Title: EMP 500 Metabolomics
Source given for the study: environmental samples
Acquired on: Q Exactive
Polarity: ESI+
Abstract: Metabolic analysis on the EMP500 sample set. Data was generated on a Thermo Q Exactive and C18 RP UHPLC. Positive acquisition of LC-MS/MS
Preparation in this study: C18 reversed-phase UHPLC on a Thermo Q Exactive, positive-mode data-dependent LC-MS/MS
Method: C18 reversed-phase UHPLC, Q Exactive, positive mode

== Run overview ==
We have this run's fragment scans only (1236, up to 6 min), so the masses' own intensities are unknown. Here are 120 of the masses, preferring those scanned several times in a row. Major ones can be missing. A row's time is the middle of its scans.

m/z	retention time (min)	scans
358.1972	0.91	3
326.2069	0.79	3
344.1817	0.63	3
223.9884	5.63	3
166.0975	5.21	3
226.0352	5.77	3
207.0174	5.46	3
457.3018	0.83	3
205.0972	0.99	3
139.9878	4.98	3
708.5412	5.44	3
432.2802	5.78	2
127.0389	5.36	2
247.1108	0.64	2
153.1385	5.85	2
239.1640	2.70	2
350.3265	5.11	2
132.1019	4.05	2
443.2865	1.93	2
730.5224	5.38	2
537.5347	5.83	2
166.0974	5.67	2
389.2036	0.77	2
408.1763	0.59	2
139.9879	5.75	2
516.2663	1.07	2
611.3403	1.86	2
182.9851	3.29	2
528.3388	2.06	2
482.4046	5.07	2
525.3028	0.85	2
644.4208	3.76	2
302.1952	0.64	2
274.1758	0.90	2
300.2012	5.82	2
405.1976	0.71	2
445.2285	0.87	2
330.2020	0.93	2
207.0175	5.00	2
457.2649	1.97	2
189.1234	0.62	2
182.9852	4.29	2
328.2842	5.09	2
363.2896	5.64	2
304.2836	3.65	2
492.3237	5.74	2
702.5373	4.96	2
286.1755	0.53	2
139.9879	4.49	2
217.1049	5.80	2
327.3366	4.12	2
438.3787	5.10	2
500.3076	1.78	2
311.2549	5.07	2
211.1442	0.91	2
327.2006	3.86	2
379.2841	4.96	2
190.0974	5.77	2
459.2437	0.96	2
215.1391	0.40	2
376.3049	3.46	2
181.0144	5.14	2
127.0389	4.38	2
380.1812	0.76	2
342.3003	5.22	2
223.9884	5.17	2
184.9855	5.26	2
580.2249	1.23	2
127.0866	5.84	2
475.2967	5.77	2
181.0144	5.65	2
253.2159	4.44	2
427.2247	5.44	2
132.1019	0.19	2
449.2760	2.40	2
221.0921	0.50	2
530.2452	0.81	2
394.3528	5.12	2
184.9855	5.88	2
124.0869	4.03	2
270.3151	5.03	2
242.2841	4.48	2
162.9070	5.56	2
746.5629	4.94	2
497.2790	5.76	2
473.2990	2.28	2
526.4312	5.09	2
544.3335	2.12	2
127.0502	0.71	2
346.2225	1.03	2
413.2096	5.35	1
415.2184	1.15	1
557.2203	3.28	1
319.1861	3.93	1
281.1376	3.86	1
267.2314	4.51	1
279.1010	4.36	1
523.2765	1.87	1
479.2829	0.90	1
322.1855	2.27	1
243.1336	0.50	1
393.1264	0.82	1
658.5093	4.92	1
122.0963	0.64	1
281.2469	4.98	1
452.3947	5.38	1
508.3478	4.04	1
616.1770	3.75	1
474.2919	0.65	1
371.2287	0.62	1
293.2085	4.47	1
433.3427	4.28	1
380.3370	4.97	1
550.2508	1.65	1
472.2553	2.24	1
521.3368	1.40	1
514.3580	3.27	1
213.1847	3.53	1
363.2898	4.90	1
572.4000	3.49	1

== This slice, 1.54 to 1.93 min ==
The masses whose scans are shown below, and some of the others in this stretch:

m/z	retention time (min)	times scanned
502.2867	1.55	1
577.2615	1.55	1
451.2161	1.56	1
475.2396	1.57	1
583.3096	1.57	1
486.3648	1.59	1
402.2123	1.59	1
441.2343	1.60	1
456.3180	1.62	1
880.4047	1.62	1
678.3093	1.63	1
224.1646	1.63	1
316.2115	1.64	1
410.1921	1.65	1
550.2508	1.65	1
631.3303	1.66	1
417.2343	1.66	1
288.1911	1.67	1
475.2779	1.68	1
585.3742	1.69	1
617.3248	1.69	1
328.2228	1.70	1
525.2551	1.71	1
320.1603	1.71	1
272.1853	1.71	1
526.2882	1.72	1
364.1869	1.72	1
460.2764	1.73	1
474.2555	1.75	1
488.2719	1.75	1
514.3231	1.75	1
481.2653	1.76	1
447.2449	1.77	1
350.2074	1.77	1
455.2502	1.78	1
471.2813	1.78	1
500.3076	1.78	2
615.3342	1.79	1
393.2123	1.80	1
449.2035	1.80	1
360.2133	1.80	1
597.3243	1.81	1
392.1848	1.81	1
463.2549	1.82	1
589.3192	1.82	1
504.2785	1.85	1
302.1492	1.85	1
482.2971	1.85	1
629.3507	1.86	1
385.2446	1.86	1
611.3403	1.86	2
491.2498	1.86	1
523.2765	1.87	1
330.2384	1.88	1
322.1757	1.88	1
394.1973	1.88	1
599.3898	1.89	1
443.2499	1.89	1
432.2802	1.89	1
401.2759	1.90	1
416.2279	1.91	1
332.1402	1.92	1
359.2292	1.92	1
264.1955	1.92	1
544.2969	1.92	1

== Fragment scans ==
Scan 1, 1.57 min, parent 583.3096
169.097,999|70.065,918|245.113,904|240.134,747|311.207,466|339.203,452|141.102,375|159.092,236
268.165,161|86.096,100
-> Likely formula C26H42N6O9 ([M+H]+, ion C26H43N6O9+). (p = 0.99). Class: Polypeptides.
Structure candidates for C26H42N6O9 [M+H]+, most likely first:
  CC(N)C(=O)N1CCCC1C(=O)NC(C)C(=O)NC(C(=O)N1CCCC1C(=O)NC(CCC(=O)O)C(=O)O)C(C)C (in silico): 0.13
  other: 0.87
Peak assignments:
  70.065 = C4H8N+
  86.096 = C5H12N+
  141.102 = C7H13N2O+
  159.092 = C10H11N2+
  169.097 = C8H13N2O2+
  240.134 = C11H18N3O3+
  245.113 = C10H17N2O5+
  268.165 = C13H22N3O3+

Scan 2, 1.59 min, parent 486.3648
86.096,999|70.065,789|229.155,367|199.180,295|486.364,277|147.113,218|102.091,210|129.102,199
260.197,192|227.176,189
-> Composition C24H48N5O5+; not identified further. (p = 1.00). Class: Polypeptides.
Peak assignments:
  70.065 = C4H8N+
  86.096 = C5H12N+
  102.091 = C5H12NO+
  129.102 = C6H13N2O+
  147.113 = C6H15N2O2+
  199.180 = C11H23N2O+
  227.176 = C12H23N2O2+
  229.155 = C11H21N2O3+
  260.197 = C12H26N3O3+
  486.364 = precursor

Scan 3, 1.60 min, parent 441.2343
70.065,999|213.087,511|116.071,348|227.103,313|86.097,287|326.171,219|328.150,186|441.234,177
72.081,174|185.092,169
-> Likely formula C20H32N4O7 ([M+H]+, ion C20H33N4O7+). (p = 0.95).
Peak assignments:
  70.065 = C4H8N+
  72.081 = C4H10N+
  86.097 = C5H12N+
  116.071 = C5H10NO2+
  185.092 = C8H13N2O3+
  213.087 = C9H13N2O4+
  227.103 = C10H15N2O4+
  326.171 = C15H24N3O5+
  328.150 = C14H22N3O6+
  441.234 = precursor

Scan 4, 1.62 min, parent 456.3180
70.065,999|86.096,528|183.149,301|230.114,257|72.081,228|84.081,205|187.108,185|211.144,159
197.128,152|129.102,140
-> Ion formula probably C22H42N5O5+. (p = 0.78).
Peak assignments:
  70.065 = C4H8N+
  72.081 = C4H10N+
  84.081 = C5H10N+
  86.096 = C5H12N+
  129.102 = C6H13N2O+
  183.149 = C10H19N2O+
  187.108 = C8H15N2O3+
  197.128 = C10H17N2O2+
  211.144 = C11H19N2O2+
  230.114 = C9H16N3O4+

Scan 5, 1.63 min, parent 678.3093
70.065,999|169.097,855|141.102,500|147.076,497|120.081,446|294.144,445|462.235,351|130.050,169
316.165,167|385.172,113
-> Likely formula C30H43N7O11 ([M+H]+, ion C30H44N7O11+). (p = 0.99). Class: Polypeptides.
Structure candidates for C30H43N7O11 [M+H]+, most likely first:
  CC(NC(=O)C1CCCN1C(=O)C(CC(=O)O)NC(=O)C(N)C(C)O)C(=O)NC(Cc1ccccc1)C(=O)NC(CCC(N)=O)C(=O)O (in silico): 0.12
  other: 0.88
Peak assignments:
  70.065 = C4H8N+
  120.081 = C8H10N+
  130.050 = C5H8NO3+
  141.102 = C7H13N2O+
  147.076 = C5H11N2O3+
  169.097 = C8H13N2O2+
  294.144 = C14H20N3O4+
  316.165 = C17H22N3O3+

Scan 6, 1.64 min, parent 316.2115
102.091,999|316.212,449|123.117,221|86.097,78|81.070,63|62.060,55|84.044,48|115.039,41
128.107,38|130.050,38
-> Likely formula C16H29NO5 ([M+H]+, ion C16H30NO5+). (p = 0.89). Class: Fatty Acyls.
Structure candidates for C16H29NO5 [M+H]+, most likely first:
  COC(=O)CCC(=O)OCCN1C(C)(C)CC(O)CC1(C)C: 0.11
  CC1(C)CC(OC(=O)CCCC(=O)O)CC(C)(C)N1CCO (in silico): 0.03
  COC(=O)CCC(=O)OC1CC(C)(C)N(CCO)C(C)(C)C1 (in silico): 0.03
  other: 0.83
Peak assignments:
  62.060 = C2H8NO+
  81.070 = C6H9+
  84.044 = C4H6NO+
  86.097 = C5H12N+
  102.091 = C5H12NO+
  115.039 = C5H7O3+
  123.117 = C9H15+
  316.212 = precursor

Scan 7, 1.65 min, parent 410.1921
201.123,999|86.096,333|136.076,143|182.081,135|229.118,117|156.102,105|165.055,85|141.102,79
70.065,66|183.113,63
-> Tentatively Asp-Ile-Tyr, CCC(C)C(NC(=O)C(N)CC(=O)O)C(=O)NC(Cc1ccc(O)cc1)C(=O)O or a related isomer (C19H27N3O7, [M+H]+). (p = 0.52). Class: Polypeptides.
Structure candidates for C19H27N3O7 [M+H]+, most likely first:
  Asp-Ile-Tyr, CCC(C)C(NC(=O)C(N)CC(=O)O)C(=O)NC(Cc1ccc(O)cc1)C(=O)O: 0.32
  Asp-Leu-Tyr, CC(C)CC(NC(=O)C(N)CC(=O)O)C(=O)NC(Cc1ccc(O)cc1)C(=O)O: 0.08
  other: 0.60
Peak assignments:
  70.065 = C4H8N+
  86.096 = C5H12N+
  136.076 = C8H10NO+
  141.102 = C7H13N2O+
  156.102 = C8H14NO2+
  165.055 = C9H9O3+
  182.081 = C9H12NO3+
  183.113 = C9H15N2O2+
  201.123 = C9H17N2O3+
  229.118 = C10H17N2O4+

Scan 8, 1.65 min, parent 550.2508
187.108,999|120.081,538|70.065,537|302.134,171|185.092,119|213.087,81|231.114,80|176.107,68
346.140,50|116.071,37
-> Likely formula C25H35N5O9 ([M+H]+, ion C25H36N5O9+). (p = 1.00). Class: Polypeptides.
Structure candidates for C25H35N5O9 [M+H]+, most likely first:
  CC(NC(=O)C1CCCN1C(=O)C(CC(=O)O)NC(=O)C(NC(=O)C(N)Cc1ccccc1)C(C)O)C(=O)O (in silico): 0.13
  other: 0.87
Peak assignments:
  70.065 = C4H8N+
  120.081 = C8H10N+
  176.107 = C11H14NO+
  185.092 = C8H13N2O3+
  187.108 = C8H15N2O3+
  213.087 = C9H13N2O4+
  231.114 = C13H15N2O2+
  302.134 = C12H20N3O6+
  346.140 = C17H20N3O5+

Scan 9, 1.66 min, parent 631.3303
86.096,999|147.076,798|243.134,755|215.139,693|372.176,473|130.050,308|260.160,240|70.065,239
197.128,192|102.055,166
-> By mass alone: 147.076 C5H11N2O3+, 130.050 C5H8NO3+, 102.055 C4H8NO2+, 86.096 C5H12N+, 70.065 C4H8N+. Often a marker: 86.096 (leucine or isoleucine immonium), 70.065 (proline immonium); isomers are possible. No formula scored well. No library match.

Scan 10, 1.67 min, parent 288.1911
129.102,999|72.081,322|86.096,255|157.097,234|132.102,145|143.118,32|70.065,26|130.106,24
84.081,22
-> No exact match. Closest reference: ValylIsoleucine, CCC(C)C(NC(=O)C(N)C(C)C)C(=O)O ([M+H]+ 231.1703), shifted by +57.0215 (+C2H3NO). Likely C13H25N3O4, observed as [M+H]+. The scaffold is a hypothesis.
Peak assignments:
  70.065 = C4H8N+
  72.081 = C4H10N+
  84.081 = C5H10N+
  86.096 = C5H12N+
  129.102 = C6H13N2O+
  132.102 = C6H14NO2+
  143.118 = C7H15N2O+

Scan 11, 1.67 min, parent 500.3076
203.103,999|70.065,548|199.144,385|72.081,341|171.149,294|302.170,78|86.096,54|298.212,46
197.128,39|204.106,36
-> Likely formula C23H41N5O7 ([M+H]+, ion C23H42N5O7+). (p = 0.99).
Structure candidates for C23H41N5O7 [M+H]+, most likely first:
  CC(C)C(N)C(=O)NC(C(=O)NC(C(=O)N1CCCC1C(=O)NC(CO)C(=O)O)C(C)C)C(C)C (in silico): 0.15
  other: 0.85
Peak assignments:
  70.065 = C4H8N+
  72.081 = C4H10N+
  86.096 = C5H12N+
  171.149 = C9H19N2O+
  199.144 = C10H19N2O2+
  203.103 = C8H15N2O4+
  298.212 = C15H28N3O3+
  302.170 = C13H24N3O5+

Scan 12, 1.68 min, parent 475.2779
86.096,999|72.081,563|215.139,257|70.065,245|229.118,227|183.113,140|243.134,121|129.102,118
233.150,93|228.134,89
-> Likely formula C21H38N4O8 ([M+H]+, ion C21H39N4O8+). (p = 0.94).
Peak assignments:
  70.065 = C4H8N+
  72.081 = C4H10N+
  86.096 = C5H12N+
  129.102 = C6H13N2O+
  183.113 = C9H15N2O2+
  215.139 = C10H19N2O3+
  228.134 = C10H18N3O3+
  229.118 = C10H17N2O4+
  233.150 = C10H21N2O4+
  243.134 = C11H19N2O4+

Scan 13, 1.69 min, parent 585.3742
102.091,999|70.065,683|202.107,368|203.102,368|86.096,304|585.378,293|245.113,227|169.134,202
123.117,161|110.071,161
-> By mass alone: 123.117 C9H15+, 110.071 C5H8N3+, 86.096 C5H12N+, 70.065 C4H8N+. Often a marker: 110.071 (histidine immonium), 86.096 (leucine or isoleucine immonium), 70.065 (proline immonium); isomers are possible. Tentative formulas, best first: C30H53N2O9+, score 0.29. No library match.

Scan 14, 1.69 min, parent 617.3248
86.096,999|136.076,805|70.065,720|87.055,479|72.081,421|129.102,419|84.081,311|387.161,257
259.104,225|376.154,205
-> By mass alone: 87.055 C3H7N2O+, 86.096 C5H12N+, 84.081 C5H10N+, 72.081 C4H10N+, 70.065 C4H8N+. Often a marker: 86.096 (leucine or isoleucine immonium), 84.081 (lysine or pipecolate immonium), 70.065 (proline immonium); isomers are possible. No formula scored well. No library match.

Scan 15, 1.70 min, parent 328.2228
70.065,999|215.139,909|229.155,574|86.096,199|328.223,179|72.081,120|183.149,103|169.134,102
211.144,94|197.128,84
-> Likely formula C16H29N3O4 ([M+H]+, ion C16H30N3O4+). (p = 1.00).
Structure candidates for C16H29N3O4 [M+H]+, most likely first:
  Diprotin B, CC(C)CC(NC(=O)C1CCCN1C(=O)C(N)C(C)C)C(=O)O: 0.18
  CCC(C)C(NC(=O)C1CCCN1C(=O)C(N)C(C)C)C(=O)O: 0.12
  Ile-Pro-Val, CCC(C)C(N)C(=O)N1CCCC1C(=O)NC(C(=O)O)C(C)C: 0.11
  Leu-Pro-Val, CC(C)CC(N)C(=O)N1CCCC1C(=O)NC(C(=O)O)C(C)C: 0.04
  other: 0.55
Peak assignments:
  70.065 = C4H8N+
  72.081 = C4H10N+
  86.096 = C5H12N+
  169.134 = C9H17N2O+
  183.149 = C10H19N2O+
  197.128 = C10H17N2O2+
  211.144 = C11H19N2O2+
  215.139 = C10H19N2O3+
  229.155 = C11H21N2O3+
  328.223 = precursor

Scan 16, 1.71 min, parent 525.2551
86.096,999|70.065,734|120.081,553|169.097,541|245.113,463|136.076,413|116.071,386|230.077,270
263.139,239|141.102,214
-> Ion formula probably C24H37N4O9+. (p = 0.53).
Peak assignments:
  70.065 = C4H8N+
  86.096 = C5H12N+
  116.071 = C5H10NO2+
  120.081 = C8H10N+
  136.076 = C8H10NO+
  141.102 = C7H13N2O+
  169.097 = C8H13N2O2+
  230.077 = C8H12N3O5+
  245.113 = C10H17N2O5+
  263.139 = C14H19N2O3+

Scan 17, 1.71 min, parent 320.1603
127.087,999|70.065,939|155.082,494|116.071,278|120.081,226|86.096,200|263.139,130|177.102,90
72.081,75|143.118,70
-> Tentatively Gly-Phe-Pro, NCC(=O)NC(Cc1ccccc1)C(=O)N1CCCC1C(=O)O or a related isomer (C16H21N3O4, [M+H]+). (p = 0.52).
Structure candidates for C16H21N3O4 [M+H]+, most likely first:
  Gly-Phe-Pro, NCC(=O)NC(Cc1ccccc1)C(=O)N1CCCC1C(=O)O: 0.34
  Gly-Pro-Phe, NCC(=O)N1CCCC1C(=O)NC(Cc1ccccc1)C(=O)O: 0.15
  other: 0.51
Peak assignments:
  70.065 = C4H8N+
  72.081 = C4H10N+
  86.096 = C5H12N+
  116.071 = C5H10NO2+
  120.081 = C8H10N+
  127.087 = C6H11N2O+
  143.118 = C7H15N2O+
  155.082 = C7H11N2O2+
  177.102 = C10H13N2O+
  263.139 = C14H19N2O3+

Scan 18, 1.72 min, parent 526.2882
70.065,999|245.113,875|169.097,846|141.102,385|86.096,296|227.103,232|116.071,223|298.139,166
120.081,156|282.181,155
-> Likely formula C24H39N5O8 ([M+H]+, ion C24H40N5O8+). (p = 1.00). Class: Polypeptides.
Peak assignments:
  70.065 = C4H8N+
  86.096 = C5H12N+
  116.071 = C5H10NO2+
  120.081 = C8H10N+
  141.102 = C7H13N2O+
  169.097 = C8H13N2O2+
  227.103 = C10H15N2O4+
  245.113 = C10H17N2O5+
  282.181 = C14H24N3O3+
  298.139 = C13H20N3O5+

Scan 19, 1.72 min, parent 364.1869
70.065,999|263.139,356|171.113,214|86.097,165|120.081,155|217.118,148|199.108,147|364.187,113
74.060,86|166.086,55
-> Likely Thr-Pro-Phe, CC(O)C(N)C(=O)N1CCCC1C(=O)NC(Cc1ccccc1)C(=O)O or a close isomer (C18H25N3O5, [M+H]+). (p = 0.73). Class: Polypeptides.
Peak assignments:
  70.065 = C4H8N+
  74.060 = C3H8NO+
  86.097 = C5H12N+
  120.081 = C8H10N+
  166.086 = C9H12NO2+
  171.113 = C8H15N2O2+
  199.108 = C9H15N2O3+
  217.118 = C9H17N2O4+
  263.139 = C14H19N2O3+
  364.187 = precursor

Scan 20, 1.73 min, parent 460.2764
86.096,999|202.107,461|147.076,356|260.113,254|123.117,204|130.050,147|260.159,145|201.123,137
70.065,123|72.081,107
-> Likely formula C20H37N5O7 ([M+H]+, ion C20H38N5O7+). (p = 0.94).
Peak assignments:
  70.065 = C4H8N+
  72.081 = C4H10N+
  86.096 = C5H12N+
  123.117 = C9H15+
  130.050 = C5H8NO3+
  147.076 = C5H11N2O3+
  201.123 = C9H17N2O3+
  202.107 = C9H16NO4+
  260.113 = C11H18NO6+
  260.159 = C11H22N3O4+

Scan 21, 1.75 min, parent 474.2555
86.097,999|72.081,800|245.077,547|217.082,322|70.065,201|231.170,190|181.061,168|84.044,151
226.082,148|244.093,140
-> Likely formula C20H35N5O8 ([M+H]+, ion C20H36N5O8+). (p = 0.93).
Peak assignments:
  70.065 = C4H8N+
  72.081 = C4H10N+
  84.044 = C4H6NO+
  86.097 = C5H12N+
  181.061 = C8H9N2O3+
  217.082 = C8H13N2O5+
  226.082 = C9H12N3O4+
  231.170 = C11H23N2O3+
  244.093 = C9H14N3O5+
  245.077 = C9H13N2O6+

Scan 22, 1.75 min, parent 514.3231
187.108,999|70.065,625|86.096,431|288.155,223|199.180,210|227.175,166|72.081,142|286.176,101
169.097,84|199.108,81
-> Likely formula C24H43N5O7 ([M+H]+, ion C24H44N5O7+). (p = 0.98). Class: Polypeptides.
Peak assignments:
  70.065 = C4H8N+
  72.081 = C4H10N+
  86.096 = C5H12N+
  169.097 = C8H13N2O2+
  187.108 = C8H15N2O3+
  199.108 = C9H15N2O3+
  199.180 = C11H23N2O+
  227.175 = C12H23N2O2+
  286.176 = C13H24N3O4+
  288.155 = C12H22N3O5+

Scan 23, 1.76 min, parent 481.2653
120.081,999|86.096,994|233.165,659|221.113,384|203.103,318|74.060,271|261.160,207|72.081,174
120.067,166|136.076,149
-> Likely formula C23H36N4O7 ([M+H]+, ion C23H37N4O7+). (p = 0.98). Class: Polypeptides.
Structure candidates for C23H36N4O7 [M+H]+, most likely first:
  CCC(C)C(NC(=O)C(N)Cc1ccccc1)C(=O)NC(C(=O)NC(C(=O)O)C(C)O)C(C)O (in silico): 0.13
  other: 0.87
Peak assignments:
  72.081 = C4H10N+
  74.060 = C3H8NO+
  86.096 = C5H12N+
  120.081 = C8H10N+
  136.076 = C8H10NO+
  203.103 = C8H15N2O4+
  221.113 = C8H17N2O5+
  233.165 = C14H21N2O+
  261.160 = C15H21N2O2+

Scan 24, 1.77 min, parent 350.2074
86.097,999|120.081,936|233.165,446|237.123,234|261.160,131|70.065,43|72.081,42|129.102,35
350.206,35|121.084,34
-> Tentatively Phe-Ile-Ala, CCC(C)C(NC(=O)C(N)Cc1ccccc1)C(=O)NC(C)C(=O)O or a related isomer (C18H27N3O4, [M+H]+). (p = 0.52). Class: Polypeptides.
Structure candidates for C18H27N3O4 [M+H]+, most likely first:
  Phe-Ile-Ala, CCC(C)C(NC(=O)C(N)Cc1ccccc1)C(=O)NC(C)C(=O)O: 0.07
  Leu-Phe-Ala, CC(C)CC(N)C(=O)NC(Cc1ccccc1)C(=O)NC(C)C(=O)O: 0.06
  Ile-Phe-Ala, CCC(C)C(N)C(=O)NC(Cc1ccccc1)C(=O)NC(C)C(=O)O: 0.04
  Phe-Ala-Ile, CCC(C)C(NC(=O)C(C)NC(=O)C(N)Cc1ccccc1)C(=O)O: 0.03
  other: 0.80
Peak assignments:
  70.065 = C4H8N+
  72.081 = C4H10N+
  86.097 = C5H12N+
  120.081 = C8H10N+
  233.165 = C14H21N2O+
  237.123 = C12H17N2O3+
  261.160 = C15H21N2O2+
  350.206 = precursor

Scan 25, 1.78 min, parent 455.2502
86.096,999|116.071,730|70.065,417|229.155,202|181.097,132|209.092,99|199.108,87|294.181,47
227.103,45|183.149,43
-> Likely formula C21H34N4O7 ([M+H]+, ion C21H35N4O7+). (p = 0.98). Class: Polypeptides.
Structure candidates for C21H34N4O7 [M+H]+, most likely first:
  CCC(C)C(NC(=O)C1CCCN1C(=O)C(N)CCC(=O)O)C(=O)N1CCCC1C(=O)O (in silico): 0.15
  other: 0.85
Peak assignments:
  70.065 = C4H8N+
  86.096 = C5H12N+
  116.071 = C5H10NO2+
  181.097 = C9H13N2O2+
  183.149 = C10H19N2O+
  199.108 = C9H15N2O3+
  209.092 = C10H13N2O3+
  227.103 = C10H15N2O4+
  229.155 = C11H21N2O3+
  294.181 = C15H24N3O3+

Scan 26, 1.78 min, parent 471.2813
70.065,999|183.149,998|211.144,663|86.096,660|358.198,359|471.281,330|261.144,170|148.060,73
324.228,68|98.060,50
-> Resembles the [M+H]+ spectrum of diprotin A (CCC(C)C(N)C(=O)N1CCCC1C(=O)NC(C(=O)O)C(C)CC, m/z 342.2387); the precursor differs by +C5H7NO3. Ion C22H39N4O7+, neutral C22H38N4O7. Most simply a glutamyl residue added, position undetermined. The link is tentative.
Peak assignments:
  70.065 = C4H8N+
  86.096 = C5H12N+
  98.060 = C5H8NO+
  183.149 = C10H19N2O+
  211.144 = C11H19N2O2+
  261.144 = C11H21N2O5+
  358.198 = C16H28N3O6+
  471.281 = precursor

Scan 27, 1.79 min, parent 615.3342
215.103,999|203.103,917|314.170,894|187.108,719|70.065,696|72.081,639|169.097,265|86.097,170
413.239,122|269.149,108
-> By mass alone: 86.097 C5H12N+, 72.081 C4H10N+, 70.065 C4H8N+. Often a marker: 86.097 (leucine or isoleucine immonium), 70.065 (proline immonium); isomers are possible. No formula scored well. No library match.

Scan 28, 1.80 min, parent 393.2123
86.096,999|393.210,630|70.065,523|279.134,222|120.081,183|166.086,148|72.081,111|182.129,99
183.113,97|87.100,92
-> By mass alone: 120.081 C8H10N+, 86.096 C5H12N+, 72.081 C4H10N+, 70.065 C4H8N+. Often a marker: 120.081 (phenylalanine immonium), 86.096 (leucine or isoleucine immonium), 70.065 (proline immonium); isomers are possible. Tentative formulas, best first: C19H29N4O5+, score 0.30. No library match. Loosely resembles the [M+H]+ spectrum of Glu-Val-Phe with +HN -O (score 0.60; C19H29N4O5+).

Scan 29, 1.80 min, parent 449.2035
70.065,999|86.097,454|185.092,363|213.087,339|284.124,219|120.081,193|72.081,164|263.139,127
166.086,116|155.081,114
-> Likely formula C21H28N4O7 ([M+H]+, ion C21H29N4O7+). (p = 0.99). Class: Polypeptides.
Structure candidates for C21H28N4O7 [M+H]+, most likely first:
  CC(NC(=O)C1CCCN1C(=O)C(N)CC(=O)O)C(=O)NC(Cc1ccccc1)C(=O)O (in silico): 0.18
  other: 0.82
Peak assignments:
  70.065 = C4H8N+
  72.081 = C4H10N+
  86.097 = C5H12N+
  120.081 = C8H10N+
  155.081 = C7H11N2O2+
  166.086 = C9H12NO2+
  185.092 = C8H13N2O3+
  213.087 = C9H13N2O4+
  263.139 = C14H19N2O3+
  284.124 = C12H18N3O5+

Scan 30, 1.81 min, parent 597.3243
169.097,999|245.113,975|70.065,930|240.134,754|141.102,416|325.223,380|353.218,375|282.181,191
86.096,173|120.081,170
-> Likely formula C27H44N6O9 ([M+H]+, ion C27H45N6O9+). (p = 0.99). Class: Polypeptides.
Structure candidates for C27H44N6O9 [M+H]+, most likely first:
  CCC(C)C(NC(=O)C(C)NC(=O)C1CCCN1C(=O)C(C)N)C(=O)N1CCCC1C(=O)NC(CCC(=O)O)C(=O)O (in silico): 0.10
  other: 0.90
Peak assignments:
  70.065 = C4H8N+
  86.096 = C5H12N+
  120.081 = C8H10N+
  141.102 = C7H13N2O+
  169.097 = C8H13N2O2+
  240.134 = C11H18N3O3+
  245.113 = C10H17N2O5+
  282.181 = C14H24N3O3+

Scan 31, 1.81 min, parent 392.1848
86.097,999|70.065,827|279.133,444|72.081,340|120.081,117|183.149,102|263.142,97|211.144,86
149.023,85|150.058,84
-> Likely formula C16H29N3O6S ([M+H]+, ion C16H30N3O6S+). (p = 0.83).
Structure candidates for C16H29N3O6S [M+H]+, most likely first:
  Ile-Glu-Met, CCC(C)C(N)C(=O)NC(CCC(=O)O)C(=O)NC(CCSC)C(=O)O: 0.47
  other: 0.53
Peak assignments:
  70.065 = C4H8N+
  72.081 = C4H10N+
  86.097 = C5H12N+
  120.081 = C8H10N+
  149.023 = C8H5O3+
  150.058 = C5H12NO2S+
  183.149 = C10H19N2O+
  211.144 = C11H19N2O2+
  263.142 = C11H23N2O3S+
  279.133 = C14H19N2O4+

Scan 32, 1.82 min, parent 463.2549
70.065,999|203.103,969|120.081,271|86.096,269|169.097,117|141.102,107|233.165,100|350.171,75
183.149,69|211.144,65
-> Appears at about the same time as scan 23, and together they fit one molecule, C23H36N4O7, as [M+H]+ there and [M+H-H2O]+ here. The ion is then C23H35N4O6+.
Structure candidates for C23H34N4O6 [M+H]+, most likely first:
  CCC(C)C(NC(=O)C(N)Cc1ccccc1)C(=O)N1CCCC1C(=O)NC(CO)C(=O)O (in silico): 0.07
  CC(C)CC(NC(=O)C(N)Cc1ccccc1)C(=O)N1CCCC1C(=O)NC(CO)C(=O)O (in silico): 0.03
  other: 0.90
Peak assignments:
  70.065 = C4H8N+
  86.096 = C5H12N+
  120.081 = C8H10N+
  141.102 = C7H13N2O+
  169.097 = C8H13N2O2+
  183.149 = C10H19N2O+
  203.103 = C8H15N2O4+
  211.144 = C11H19N2O2+
  233.165 = C14H21N2O+
  350.171 = C17H24N3O5+

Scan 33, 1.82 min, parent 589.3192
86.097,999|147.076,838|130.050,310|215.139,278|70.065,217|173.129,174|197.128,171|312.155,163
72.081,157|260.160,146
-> By mass alone: 147.076 C5H11N2O3+, 130.050 C5H8NO3+, 86.097 C5H12N+, 72.081 C4H10N+, 70.065 C4H8N+. Often a marker: 86.097 (leucine or isoleucine immonium), 70.065 (proline immonium); isomers are possible. No formula scored well. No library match.

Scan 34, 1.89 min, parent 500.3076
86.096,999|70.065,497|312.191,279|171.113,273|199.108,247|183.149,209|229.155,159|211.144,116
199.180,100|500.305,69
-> Likely formula C23H41N5O7 ([M+H]+, ion C23H42N5O7+). (p = 0.99). Class: Polypeptides.
Peak assignments:
  70.065 = C4H8N+
  86.096 = C5H12N+
  171.113 = C8H15N2O2+
  183.149 = C10H19N2O+
  199.108 = C9H15N2O3+
  199.180 = C11H23N2O+
  211.144 = C11H19N2O2+
  229.155 = C11H21N2O3+
  312.191 = C15H26N3O4+
  500.305 = precursor

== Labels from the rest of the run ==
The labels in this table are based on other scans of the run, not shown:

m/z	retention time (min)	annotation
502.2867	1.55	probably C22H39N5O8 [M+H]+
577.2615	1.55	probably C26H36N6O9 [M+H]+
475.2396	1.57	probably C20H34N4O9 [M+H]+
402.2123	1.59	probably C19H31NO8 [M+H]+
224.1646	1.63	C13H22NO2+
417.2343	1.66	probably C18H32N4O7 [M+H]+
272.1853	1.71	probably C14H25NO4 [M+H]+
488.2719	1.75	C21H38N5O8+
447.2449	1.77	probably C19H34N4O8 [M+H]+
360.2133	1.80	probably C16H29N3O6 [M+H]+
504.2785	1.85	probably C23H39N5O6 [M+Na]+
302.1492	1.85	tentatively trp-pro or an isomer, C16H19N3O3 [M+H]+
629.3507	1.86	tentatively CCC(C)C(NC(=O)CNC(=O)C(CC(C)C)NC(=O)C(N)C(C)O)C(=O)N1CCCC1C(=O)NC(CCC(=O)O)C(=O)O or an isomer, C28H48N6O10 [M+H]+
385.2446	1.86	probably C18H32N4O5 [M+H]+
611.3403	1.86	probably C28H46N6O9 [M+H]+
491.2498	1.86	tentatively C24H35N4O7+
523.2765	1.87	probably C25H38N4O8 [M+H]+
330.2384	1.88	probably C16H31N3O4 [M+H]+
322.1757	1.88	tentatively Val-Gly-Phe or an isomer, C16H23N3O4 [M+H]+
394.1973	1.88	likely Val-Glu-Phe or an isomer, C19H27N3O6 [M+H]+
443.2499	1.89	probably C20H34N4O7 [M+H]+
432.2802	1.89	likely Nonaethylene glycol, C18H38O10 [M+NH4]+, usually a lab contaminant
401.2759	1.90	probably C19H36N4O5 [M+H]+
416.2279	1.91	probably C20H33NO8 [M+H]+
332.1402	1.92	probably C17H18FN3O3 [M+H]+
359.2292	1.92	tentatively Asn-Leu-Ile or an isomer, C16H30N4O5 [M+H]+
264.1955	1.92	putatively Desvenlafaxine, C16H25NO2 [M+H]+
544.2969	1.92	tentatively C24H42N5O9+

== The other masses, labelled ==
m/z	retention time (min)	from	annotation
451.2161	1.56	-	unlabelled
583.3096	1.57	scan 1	probably C26H42N6O9 [M+H]+
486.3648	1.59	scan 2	C24H48N5O5+
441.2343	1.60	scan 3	probably C20H32N4O7 [M+H]+
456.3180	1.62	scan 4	tentatively C22H42N5O5+
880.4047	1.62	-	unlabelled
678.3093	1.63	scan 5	probably C30H43N7O11 [M+H]+
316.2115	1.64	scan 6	probably C16H29NO5 [M+H]+
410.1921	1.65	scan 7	tentatively Asp-Ile-Tyr or an isomer, C19H27N3O7 [M+H]+
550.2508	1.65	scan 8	probably C25H35N5O9 [M+H]+
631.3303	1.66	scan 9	unlabelled
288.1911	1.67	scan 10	probably C13H25N3O4 [M+H]+
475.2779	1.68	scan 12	probably C21H38N4O8 [M+H]+
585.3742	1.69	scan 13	unlabelled
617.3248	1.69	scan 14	unlabelled
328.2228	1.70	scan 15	probably C16H29N3O4 [M+H]+
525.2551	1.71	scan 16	tentatively C24H37N4O9+
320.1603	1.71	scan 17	tentatively Gly-Phe-Pro or an isomer, C16H21N3O4 [M+H]+
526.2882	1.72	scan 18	probably C24H39N5O8 [M+H]+
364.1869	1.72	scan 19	likely Thr-Pro-Phe or an isomer, C18H25N3O5 [M+H]+
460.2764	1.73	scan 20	probably C20H37N5O7 [M+H]+
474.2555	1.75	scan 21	probably C20H35N5O8 [M+H]+
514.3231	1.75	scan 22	probably C24H43N5O7 [M+H]+
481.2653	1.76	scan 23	probably C23H36N4O7 [M+H]+
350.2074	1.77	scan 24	tentatively Phe-Ile-Ala or an isomer, C18H27N3O4 [M+H]+
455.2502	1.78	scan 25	probably C21H34N4O7 [M+H]+
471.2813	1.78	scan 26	probably C22H38N4O7 [M+H]+
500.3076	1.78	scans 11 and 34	probably C23H41N5O7 [M+H]+
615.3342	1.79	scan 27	unlabelled
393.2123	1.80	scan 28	unlabelled
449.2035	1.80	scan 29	probably C21H28N4O7 [M+H]+
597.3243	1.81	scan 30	probably C27H44N6O9 [M+H]+
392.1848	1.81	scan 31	probably C16H29N3O6S [M+H]+
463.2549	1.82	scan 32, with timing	probably [M+H-H2O]+ of the molecule that gives 481.2653 (C23H36N4O7)
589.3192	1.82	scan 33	unlabelled
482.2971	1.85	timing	probably [M+H]+ of the molecule that gives 504.2785 (C23H39N5O6)
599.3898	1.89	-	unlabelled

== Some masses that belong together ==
- At 1.76 min, 2 masses probably come from one molecule, C23H36N4O7: 481.2653 [M+H]+ and 463.2549 [M+H-H2O]+.
- At 1.85 min, 2 masses probably come from one molecule, C23H39N5O6: 504.2785 [M+Na]+ and 482.2971 [M+H]+.